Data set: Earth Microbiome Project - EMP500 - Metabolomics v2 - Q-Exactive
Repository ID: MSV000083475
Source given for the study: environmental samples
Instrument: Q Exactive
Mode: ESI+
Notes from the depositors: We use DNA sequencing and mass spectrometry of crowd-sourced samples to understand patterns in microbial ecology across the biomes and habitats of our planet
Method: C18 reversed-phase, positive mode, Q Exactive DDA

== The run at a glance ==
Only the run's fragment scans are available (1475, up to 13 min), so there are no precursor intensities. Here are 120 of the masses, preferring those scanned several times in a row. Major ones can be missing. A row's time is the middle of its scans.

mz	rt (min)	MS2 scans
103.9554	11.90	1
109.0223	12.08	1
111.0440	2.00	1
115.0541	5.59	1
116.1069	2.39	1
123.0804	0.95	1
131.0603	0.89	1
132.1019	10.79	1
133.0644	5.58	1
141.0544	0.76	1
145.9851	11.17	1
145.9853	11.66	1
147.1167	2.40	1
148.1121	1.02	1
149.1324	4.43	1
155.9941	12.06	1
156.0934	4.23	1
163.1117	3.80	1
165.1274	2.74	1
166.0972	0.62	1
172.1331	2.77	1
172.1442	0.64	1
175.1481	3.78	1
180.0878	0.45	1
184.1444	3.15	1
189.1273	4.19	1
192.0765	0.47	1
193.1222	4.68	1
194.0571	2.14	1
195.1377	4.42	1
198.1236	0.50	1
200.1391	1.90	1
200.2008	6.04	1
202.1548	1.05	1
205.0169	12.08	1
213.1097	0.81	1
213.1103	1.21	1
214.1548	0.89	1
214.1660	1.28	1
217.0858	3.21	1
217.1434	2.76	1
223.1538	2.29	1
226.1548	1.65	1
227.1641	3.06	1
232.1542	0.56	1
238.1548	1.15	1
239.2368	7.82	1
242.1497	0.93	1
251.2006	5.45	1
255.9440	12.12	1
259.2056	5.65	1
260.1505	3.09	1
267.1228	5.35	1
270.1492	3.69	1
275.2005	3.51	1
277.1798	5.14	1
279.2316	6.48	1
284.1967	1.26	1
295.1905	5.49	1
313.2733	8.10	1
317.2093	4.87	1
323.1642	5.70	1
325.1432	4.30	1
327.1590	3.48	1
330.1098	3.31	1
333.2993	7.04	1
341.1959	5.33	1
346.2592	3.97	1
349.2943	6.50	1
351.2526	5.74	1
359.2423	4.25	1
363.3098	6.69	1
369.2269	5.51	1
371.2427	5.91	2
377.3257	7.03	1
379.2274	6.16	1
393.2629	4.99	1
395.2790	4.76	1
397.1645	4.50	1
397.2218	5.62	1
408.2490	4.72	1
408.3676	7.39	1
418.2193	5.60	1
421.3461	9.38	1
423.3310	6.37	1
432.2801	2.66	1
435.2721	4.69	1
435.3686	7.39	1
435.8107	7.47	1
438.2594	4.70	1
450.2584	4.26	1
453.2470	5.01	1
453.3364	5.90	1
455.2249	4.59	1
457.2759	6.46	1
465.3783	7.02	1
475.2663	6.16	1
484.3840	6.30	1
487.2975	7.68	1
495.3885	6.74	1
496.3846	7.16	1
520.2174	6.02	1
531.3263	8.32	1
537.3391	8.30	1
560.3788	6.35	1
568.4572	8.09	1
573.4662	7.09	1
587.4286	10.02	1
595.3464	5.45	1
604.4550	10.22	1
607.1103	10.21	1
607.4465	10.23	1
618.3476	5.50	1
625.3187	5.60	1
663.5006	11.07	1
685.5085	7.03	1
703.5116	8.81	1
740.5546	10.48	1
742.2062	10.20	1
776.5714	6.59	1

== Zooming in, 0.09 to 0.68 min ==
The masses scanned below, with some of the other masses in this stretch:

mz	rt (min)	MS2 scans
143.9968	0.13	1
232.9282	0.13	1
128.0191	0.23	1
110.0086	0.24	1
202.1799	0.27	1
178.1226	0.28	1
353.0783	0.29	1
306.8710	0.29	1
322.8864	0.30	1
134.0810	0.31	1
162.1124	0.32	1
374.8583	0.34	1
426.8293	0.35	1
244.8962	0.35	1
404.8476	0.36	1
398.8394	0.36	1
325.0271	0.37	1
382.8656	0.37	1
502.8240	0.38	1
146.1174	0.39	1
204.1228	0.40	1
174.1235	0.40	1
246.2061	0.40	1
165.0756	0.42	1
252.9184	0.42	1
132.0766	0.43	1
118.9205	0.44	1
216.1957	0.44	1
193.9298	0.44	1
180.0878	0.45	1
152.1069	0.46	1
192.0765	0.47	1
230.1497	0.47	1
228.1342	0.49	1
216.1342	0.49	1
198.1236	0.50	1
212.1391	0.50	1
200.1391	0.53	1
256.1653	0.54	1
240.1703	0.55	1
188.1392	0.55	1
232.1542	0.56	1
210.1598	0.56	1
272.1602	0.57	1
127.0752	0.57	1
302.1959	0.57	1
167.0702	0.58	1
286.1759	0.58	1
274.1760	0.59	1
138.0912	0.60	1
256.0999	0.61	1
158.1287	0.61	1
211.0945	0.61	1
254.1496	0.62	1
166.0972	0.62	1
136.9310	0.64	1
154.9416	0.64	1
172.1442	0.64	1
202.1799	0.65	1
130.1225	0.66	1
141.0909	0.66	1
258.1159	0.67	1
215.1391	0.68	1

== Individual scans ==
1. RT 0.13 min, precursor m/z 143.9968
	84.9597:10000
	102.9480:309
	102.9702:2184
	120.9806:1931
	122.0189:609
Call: Reads as inorganic or metal-containing ion. Confidence 0.80.

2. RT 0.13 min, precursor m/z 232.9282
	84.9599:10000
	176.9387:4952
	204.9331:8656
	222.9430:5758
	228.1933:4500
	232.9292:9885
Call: Reads as inorganic or metal-containing ion. Confidence 0.80.

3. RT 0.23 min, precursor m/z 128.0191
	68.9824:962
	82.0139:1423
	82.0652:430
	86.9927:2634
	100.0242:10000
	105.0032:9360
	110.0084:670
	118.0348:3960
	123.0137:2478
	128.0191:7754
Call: Probably not a sample metabolite as such: magnesium adduct ion, MgC3H6NO3+. Confidence 0.73.

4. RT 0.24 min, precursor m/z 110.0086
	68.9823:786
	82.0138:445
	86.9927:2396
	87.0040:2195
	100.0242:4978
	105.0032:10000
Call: Probably not a sample metabolite as such: magnesium adduct ion, MgC3H4NO2+. Confidence 0.96.

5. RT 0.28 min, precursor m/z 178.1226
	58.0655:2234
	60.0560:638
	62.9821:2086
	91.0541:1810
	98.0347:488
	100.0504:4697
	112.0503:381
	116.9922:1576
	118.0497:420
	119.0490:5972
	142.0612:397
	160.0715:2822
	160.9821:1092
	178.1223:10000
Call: Best ion formula, uncertain: C11H16NO+.

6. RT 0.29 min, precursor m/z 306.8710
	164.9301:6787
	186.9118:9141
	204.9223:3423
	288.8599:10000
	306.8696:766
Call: Reads as inorganic or metal-containing ion. Confidence 0.80.

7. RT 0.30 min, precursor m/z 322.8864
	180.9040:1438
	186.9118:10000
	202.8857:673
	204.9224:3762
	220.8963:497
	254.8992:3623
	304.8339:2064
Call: Reads as inorganic or metal-containing ion. Confidence 0.80.

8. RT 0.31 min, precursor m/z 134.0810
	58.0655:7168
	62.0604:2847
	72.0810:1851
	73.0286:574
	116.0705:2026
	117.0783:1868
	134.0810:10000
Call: Ion formula C5H12NO3+; adduct and structure open. Confidence 1.00.
Annotated peaks: m/z 58.0655 C3H8N+ (C2H4O3 lost); m/z 62.0604 C2H8NO+ (C3H4O2 lost); m/z 72.0810 C4H10N+ (CH2O3 lost); m/z 73.0286 C3H5O2+ (C2H7NO lost); m/z 116.0705 C5H10NO2+ (H2O lost); m/z 134.0810 C5H12NO3+ (precursor)

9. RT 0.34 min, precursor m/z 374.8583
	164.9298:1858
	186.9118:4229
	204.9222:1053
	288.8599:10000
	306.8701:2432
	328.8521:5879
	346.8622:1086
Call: Reads as inorganic or metal-containing ion. Confidence 0.80.

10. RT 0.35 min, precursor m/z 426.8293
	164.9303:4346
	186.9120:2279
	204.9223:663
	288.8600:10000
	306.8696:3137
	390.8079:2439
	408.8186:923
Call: Reads as inorganic or metal-containing ion. Confidence 0.80.

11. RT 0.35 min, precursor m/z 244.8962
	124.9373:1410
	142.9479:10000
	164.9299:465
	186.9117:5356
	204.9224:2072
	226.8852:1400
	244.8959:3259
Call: Reads as inorganic or metal-containing ion. Confidence 0.80.

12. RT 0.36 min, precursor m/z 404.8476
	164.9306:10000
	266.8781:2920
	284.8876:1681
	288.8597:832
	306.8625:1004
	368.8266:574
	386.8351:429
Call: Reads as inorganic or metal-containing ion. Confidence 0.80.

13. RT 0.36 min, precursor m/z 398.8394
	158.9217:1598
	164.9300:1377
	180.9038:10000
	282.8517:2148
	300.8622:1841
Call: Reads as inorganic or metal-containing ion. Confidence 0.80.

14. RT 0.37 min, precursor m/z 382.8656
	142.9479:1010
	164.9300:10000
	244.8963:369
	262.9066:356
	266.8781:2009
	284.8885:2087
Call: Reads as inorganic or metal-containing ion. Confidence 0.80.

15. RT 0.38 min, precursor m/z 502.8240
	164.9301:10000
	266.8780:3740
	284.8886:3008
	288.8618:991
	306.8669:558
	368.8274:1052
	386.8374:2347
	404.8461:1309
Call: Reads as inorganic or metal-containing ion. Confidence 0.80.

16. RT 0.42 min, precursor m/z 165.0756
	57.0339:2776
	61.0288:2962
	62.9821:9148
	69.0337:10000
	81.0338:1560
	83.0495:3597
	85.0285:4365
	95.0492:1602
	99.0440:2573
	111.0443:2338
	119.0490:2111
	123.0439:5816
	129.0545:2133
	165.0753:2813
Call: C6H13O5+; most likely C6H12O5 as [M+H]+. No structure assigned. Confidence 0.80. Likely class: Organooxygen compounds.
Annotated peaks: m/z 57.0339 C3H5O+ (C3H8O4 lost); m/z 61.0288 C2H5O2+ (C4H8O3 lost); m/z 69.0337 C4H5O+; m/z 81.0338 C5H5O+; m/z 83.0495 C5H7O+; m/z 85.0285 C4H5O2+; m/z 99.0440 C5H7O2+; m/z 111.0443 C6H7O2+ (3 H2O lost); m/z 129.0545 C6H9O3+ (2 H2O lost); m/z 165.0753 C6H13O5+ (precursor)
Chance of each structure: 33% 1,5-anhydro-glucitol, OCC1OCC(O)C(O)C1O as [M+H]+; 14% Mannitol, OCC(O)C(O)C(O)C(O)CO as [M+H-H2O]+; 10% 2,4-bis(hydroxymethyl)oxolane-3,4-diol, OCC1OCC(O)(CO)C1O as [M+H]+; 7% 2-[(1R)-1,2-dihydroxyethyl]oxolane-3,4-diol, OCC(O)C1OCC(O)C1O as [M+H]+; 36% not listed

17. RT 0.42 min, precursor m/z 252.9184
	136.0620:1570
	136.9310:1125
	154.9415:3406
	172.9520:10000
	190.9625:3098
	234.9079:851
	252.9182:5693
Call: Reads as inorganic or metal-containing ion. Confidence 0.80.

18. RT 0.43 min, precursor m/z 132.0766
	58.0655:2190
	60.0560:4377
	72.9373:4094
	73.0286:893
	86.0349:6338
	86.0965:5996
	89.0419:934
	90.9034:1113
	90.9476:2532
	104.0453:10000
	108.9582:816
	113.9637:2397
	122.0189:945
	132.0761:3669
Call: C4H10N3O2+; most likely C4H9N3O2 as [M+H]+. No structure assigned. Confidence 0.95.
Annotated peaks: m/z 58.0655 C3H8N+ (CH2N2O2 lost); m/z 73.0286 C3H5O2+ (CH5N3 lost); m/z 132.0761 C4H10N3O2+ (precursor)
Chance of each structure for C4H9N3O2 [M+H]+: 7% CCOC(=O)NN=NC (in silico); 4% ethyl N-(diaminomethylidene)carbamate, CCOC(=O)N=C(N)N; 3% CCOC(=O)NC=NN (in silico); 86% not listed

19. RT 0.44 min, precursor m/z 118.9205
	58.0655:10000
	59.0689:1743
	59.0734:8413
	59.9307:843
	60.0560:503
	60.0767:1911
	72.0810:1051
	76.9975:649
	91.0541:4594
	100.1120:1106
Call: No confident match or formula.

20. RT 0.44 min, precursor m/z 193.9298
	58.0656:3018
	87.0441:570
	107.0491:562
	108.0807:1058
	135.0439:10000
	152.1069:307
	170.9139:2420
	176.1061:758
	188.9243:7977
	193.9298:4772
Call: Reads as inorganic or metal-containing ion. This scan alone may not settle the call. Confidence 0.78.

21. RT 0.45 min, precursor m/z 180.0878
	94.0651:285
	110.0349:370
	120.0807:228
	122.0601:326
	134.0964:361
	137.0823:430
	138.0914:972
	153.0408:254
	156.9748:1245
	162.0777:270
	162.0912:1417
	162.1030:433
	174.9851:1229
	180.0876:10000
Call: Ion formula C7H10N5O+; adduct and structure open. This scan alone may not settle the call.

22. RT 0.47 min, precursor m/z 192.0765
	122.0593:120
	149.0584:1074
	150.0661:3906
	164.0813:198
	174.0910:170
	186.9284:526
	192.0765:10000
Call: C9H10N3O2+; most likely C9H9N3O2 as [M+H]+. No structure assigned. Confidence 0.78.
Annotated peaks: m/z 149.0584 C7H7N3O+•; m/z 150.0661 C7H8N3O+ (C2H2O lost); m/z 164.0813 C8H10N3O+ (CO lost); m/z 192.0765 C9H10N3O2+ (precursor)
Chance of each structure for C9H9N3O2 [M+H]+: 10% CC(=O)Cc1cnc2cc[nH]c(=O)n12 (in silico); 90% not listed

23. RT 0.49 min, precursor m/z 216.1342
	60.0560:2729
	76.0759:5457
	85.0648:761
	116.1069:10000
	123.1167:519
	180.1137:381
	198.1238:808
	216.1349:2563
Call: Ion formula C9H18N3O3+; adduct and structure open. Confidence 0.95.
Annotated peaks: m/z 76.0759 C3H10NO+ (C6H8N2O2 lost); m/z 85.0648 C5H9O+ (C4H9N3O2 lost); m/z 116.1069 C6H14NO+ (C3H4N2O2 lost); m/z 198.1238 C9H16N3O2+ (H2O lost); m/z 216.1349 C9H18N3O3+ (precursor)

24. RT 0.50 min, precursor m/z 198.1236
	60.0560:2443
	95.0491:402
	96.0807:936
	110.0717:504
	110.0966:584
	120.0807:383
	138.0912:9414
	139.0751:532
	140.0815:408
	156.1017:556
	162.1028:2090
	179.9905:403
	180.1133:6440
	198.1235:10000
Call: Ion formula C9H16N3O2+; adduct and structure open. Confidence 0.99.
Annotated peaks: m/z 95.0491 C6H7O+ (C3H9N3O lost); m/z 96.0807 C6H10N+ (C3H6N2O2 lost); m/z 110.0717 C5H8N3+ (C4H8O2 lost); m/z 110.0966 C7H12N+ (C2H4N2O2 lost); m/z 120.0807 C8H10N+ (CH6N2O2 lost); m/z 138.0912 C8H12NO+ (CH4N2O lost); m/z 139.0751 C8H11O2+ (CH5N3 lost); m/z 140.0815 C6H10N3O+ (C3H6O lost); m/z 156.1017 C8H14NO2+ (CH2N2 lost); m/z 162.1028 C9H12N3+ (2 H2O lost); m/z 180.1133 C9H14N3O+ (H2O lost); m/z 198.1235 C9H16N3O2+ (precursor)

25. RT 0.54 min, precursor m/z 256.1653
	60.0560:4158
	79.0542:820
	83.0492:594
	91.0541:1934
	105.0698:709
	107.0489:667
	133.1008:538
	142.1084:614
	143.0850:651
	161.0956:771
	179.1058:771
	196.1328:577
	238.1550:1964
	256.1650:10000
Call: Best ion formula, uncertain: C12H22N3O3+. This scan alone may not settle the call. Confidence 0.75.
Annotated peaks: m/z 79.0542 C6H7+ (C6H15N3O3 lost); m/z 83.0492 C5H7O+ (C7H15N3O2 lost); m/z 91.0541 C7H7+ (C5H15N3O3 lost); m/z 105.0698 C8H9+ (C4H13N3O3 lost); m/z 107.0489 C7H7O+ (C5H15N3O2 lost); m/z 133.1008 C10H13+ (C2H9N3O3 lost); m/z 143.0850 C11H11+; m/z 161.0956 C11H13O+; m/z 179.1058 C11H15O2+ (CH7N3O lost); m/z 196.1328 C11H18NO2+ (CH4N2O lost); m/z 238.1550 C12H20N3O2+ (H2O lost); m/z 256.1650 C12H22N3O3+ (precursor)

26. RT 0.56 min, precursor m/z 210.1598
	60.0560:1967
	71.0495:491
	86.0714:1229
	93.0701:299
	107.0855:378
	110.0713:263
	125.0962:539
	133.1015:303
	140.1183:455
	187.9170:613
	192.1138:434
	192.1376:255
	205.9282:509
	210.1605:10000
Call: Best ion formula, uncertain: C11H20N3O+. Confidence 0.66.
Annotated peaks: m/z 71.0495 C4H7O+ (C7H13N3 lost); m/z 86.0714 C3H8N3+ (C8H12O lost); m/z 93.0701 C7H9+ (C4H11N3O lost); m/z 107.0855 C8H11+ (C3H9N3O lost); m/z 110.0713 C5H8N3+ (C6H12O lost); m/z 125.0962 C8H13O+ (C3H7N3 lost); m/z 133.1015 C10H13+ (CH7N3O lost); m/z 140.1183 C7H14N3+ (C4H6O lost); m/z 210.1605 C11H20N3O+ (precursor)

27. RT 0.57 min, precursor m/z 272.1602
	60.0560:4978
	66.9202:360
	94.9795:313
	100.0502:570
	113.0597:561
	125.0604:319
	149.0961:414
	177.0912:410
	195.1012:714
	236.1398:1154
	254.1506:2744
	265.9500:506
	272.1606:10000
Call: Ion formula C12H22N3O4+; adduct and structure open. Confidence 0.95.
Annotated peaks: m/z 100.0502 C3H6N3O+ (C9H16O3 lost); m/z 113.0597 C6H9O2+ (C6H13N3O2 lost); m/z 125.0604 C7H9O2+ (C5H13N3O2 lost); m/z 149.0961 C10H13O+ (C2H9N3O3 lost); m/z 177.0912 C11H13O2+; m/z 195.1012 C11H15O3+ (CH7N3O lost); m/z 236.1398 C12H18N3O2+ (2 H2O lost); m/z 254.1506 C12H20N3O3+ (H2O lost); m/z 272.1606 C12H22N3O4+ (precursor)

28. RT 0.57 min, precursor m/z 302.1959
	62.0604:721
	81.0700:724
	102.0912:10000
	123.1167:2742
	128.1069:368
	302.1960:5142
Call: Tentatively CC1(C)CC(OC(=O)CCC(=O)O)CC(C)(C)N1CCO (C15H27NO5, [M+H]+). Confidence 0.65.
Annotated peaks: m/z 62.0604 C2H8NO+; m/z 81.0700 C6H9+; m/z 102.0912 C5H12NO+; m/z 123.1167 C9H15+ (C6H13NO5 lost); m/z 302.1960 C15H28NO5+ (precursor)
Chance of each structure for C15H27NO5 [M+H]+: 65% CC1(C)CC(OC(=O)CCC(=O)O)CC(C)(C)N1CCO; 5% CC1(C)CC(O)CC(C)(C)N1CCOC(=O)CCC(=O)O; 4% CCON1C(C)(C)CC(OC(=O)CCC(=O)O)CC1(C)C; 3% CC(O)N1C(C)(C)CC(OC(=O)CCC(=O)O)CC1(C)C; 23% not listed

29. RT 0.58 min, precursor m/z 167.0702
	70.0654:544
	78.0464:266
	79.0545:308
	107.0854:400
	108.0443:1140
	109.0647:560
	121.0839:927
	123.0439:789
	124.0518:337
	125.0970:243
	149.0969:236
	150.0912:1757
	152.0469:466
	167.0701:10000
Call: Low-mass fragments fit 123.0439 C7H7O2+, 109.0647 C7H9O+, 108.0443 C6H6NO+, 107.0854 C8H11+, 79.0545 C6H7+.

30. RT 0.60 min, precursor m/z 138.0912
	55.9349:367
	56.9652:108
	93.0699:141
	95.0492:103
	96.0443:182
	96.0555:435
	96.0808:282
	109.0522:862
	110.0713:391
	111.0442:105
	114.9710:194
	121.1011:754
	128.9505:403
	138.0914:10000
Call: C8H12NO+; most likely C8H11NO as [M+H]+. No structure assigned.

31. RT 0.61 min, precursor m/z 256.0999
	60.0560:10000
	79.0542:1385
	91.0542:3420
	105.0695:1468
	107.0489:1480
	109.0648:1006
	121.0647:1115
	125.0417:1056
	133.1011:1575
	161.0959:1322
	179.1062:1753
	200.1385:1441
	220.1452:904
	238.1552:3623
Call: Low-mass fragments fit 133.1011 C10H13+, 121.0647 C8H9O+, 109.0648 C7H9O+, 107.0489 C7H7O+, 105.0695 C8H9+, 91.0542 C7H7+, 79.0542 C6H7+.

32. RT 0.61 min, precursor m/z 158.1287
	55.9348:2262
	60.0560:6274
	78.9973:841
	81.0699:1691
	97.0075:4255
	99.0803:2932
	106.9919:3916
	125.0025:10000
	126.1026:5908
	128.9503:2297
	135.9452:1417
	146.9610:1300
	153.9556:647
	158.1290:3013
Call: Best ion formula, uncertain: C7H16N3O+. Some main peaks are unassigned, so the spectrum may be mixed.

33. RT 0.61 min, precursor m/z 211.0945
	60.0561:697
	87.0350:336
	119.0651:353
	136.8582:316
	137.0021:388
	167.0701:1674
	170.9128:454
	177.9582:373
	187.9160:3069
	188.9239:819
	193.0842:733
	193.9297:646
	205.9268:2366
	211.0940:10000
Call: Reads as inorganic or metal-containing ion. This scan alone may not settle the call. Confidence 0.78.

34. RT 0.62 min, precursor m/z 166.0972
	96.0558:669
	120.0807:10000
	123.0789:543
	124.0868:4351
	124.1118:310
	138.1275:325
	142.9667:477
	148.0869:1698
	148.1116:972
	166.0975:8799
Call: C8H12N3O+; most likely C8H11N3O as [M+H]+. No structure assigned.

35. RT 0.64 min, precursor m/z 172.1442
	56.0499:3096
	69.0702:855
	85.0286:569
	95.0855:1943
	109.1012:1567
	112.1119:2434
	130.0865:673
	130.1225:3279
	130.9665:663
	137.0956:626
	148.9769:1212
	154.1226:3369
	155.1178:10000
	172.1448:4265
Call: Ion formula C8H18N3O+; adduct and structure open. Confidence 0.99.
Annotated peaks: m/z 56.0499 C3H6N+ (C5H12N2O lost); m/z 69.0702 C5H9+ (C3H9N3O lost); m/z 95.0855 C7H11+ (CH7N3O lost); m/z 112.1119 C7H14N+ (CH4N2O lost); m/z 130.1225 C7H16NO+ (CH2N2 lost); m/z 155.1178 C8H15N2O+ (NH3 lost); m/z 172.1448 C8H18N3O+ (precursor)

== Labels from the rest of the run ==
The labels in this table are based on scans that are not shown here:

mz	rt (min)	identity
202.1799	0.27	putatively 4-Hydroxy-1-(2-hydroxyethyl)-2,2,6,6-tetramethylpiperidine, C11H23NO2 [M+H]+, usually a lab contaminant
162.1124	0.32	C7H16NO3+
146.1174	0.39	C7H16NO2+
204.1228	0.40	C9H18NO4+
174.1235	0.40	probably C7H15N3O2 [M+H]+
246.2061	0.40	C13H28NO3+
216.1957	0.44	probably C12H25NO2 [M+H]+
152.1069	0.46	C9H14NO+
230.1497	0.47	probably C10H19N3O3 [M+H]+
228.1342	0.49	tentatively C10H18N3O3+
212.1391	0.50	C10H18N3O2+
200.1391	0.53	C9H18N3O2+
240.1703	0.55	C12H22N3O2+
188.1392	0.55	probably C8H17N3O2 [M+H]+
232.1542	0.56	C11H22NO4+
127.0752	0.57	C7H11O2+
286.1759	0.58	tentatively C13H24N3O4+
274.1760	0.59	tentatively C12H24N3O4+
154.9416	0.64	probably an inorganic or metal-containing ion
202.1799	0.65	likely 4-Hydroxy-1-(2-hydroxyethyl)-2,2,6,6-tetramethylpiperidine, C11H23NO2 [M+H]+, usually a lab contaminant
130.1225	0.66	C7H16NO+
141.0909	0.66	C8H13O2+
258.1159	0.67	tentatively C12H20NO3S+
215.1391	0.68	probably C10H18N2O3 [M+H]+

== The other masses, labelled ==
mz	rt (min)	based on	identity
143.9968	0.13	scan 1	probably an inorganic or metal-containing ion
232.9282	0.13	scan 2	probably an inorganic or metal-containing ion
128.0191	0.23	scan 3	probably a magnesium adduct ion
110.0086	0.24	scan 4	probably a magnesium adduct ion
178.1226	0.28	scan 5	tentatively C11H16NO+
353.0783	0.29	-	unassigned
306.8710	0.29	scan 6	probably an inorganic or metal-containing ion
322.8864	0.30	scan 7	probably an inorganic or metal-containing ion
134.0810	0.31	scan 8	C5H12NO3+
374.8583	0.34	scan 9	probably an inorganic or metal-containing ion
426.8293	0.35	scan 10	probably an inorganic or metal-containing ion
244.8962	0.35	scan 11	probably an inorganic or metal-containing ion
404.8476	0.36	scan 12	probably an inorganic or metal-containing ion
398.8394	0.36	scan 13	probably an inorganic or metal-containing ion
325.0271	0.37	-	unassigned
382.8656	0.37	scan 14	probably an inorganic or metal-containing ion
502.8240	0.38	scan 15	probably an inorganic or metal-containing ion
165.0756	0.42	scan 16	probably C6H12O5 [M+H]+
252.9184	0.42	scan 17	probably an inorganic or metal-containing ion
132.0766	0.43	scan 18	probably C4H9N3O2 [M+H]+
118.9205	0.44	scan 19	unassigned
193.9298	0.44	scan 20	probably an inorganic or metal-containing ion
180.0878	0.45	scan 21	probably C7H10N5O+
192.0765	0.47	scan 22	probably C9H9N3O2 [M+H]+
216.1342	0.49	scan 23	C9H18N3O3+
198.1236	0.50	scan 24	C9H16N3O2+
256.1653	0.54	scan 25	tentatively C12H22N3O3+
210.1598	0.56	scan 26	tentatively C11H20N3O+
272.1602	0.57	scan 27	C12H22N3O4+
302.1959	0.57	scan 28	tentatively CC1(C)CC(OC(=O)CCC(=O)O)CC(C)(C)N1CCO, C15H27NO5 [M+H]+, usually a lab contaminant
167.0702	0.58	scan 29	unassigned
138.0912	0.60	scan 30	probably C8H11NO [M+H]+
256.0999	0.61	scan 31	unassigned
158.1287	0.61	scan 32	tentatively C7H16N3O+ (the spectrum may be mixed)
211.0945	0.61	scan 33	probably an inorganic or metal-containing ion
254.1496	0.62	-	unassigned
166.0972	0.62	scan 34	probably C8H11N3O [M+H]+
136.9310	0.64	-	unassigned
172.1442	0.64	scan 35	C8H18N3O+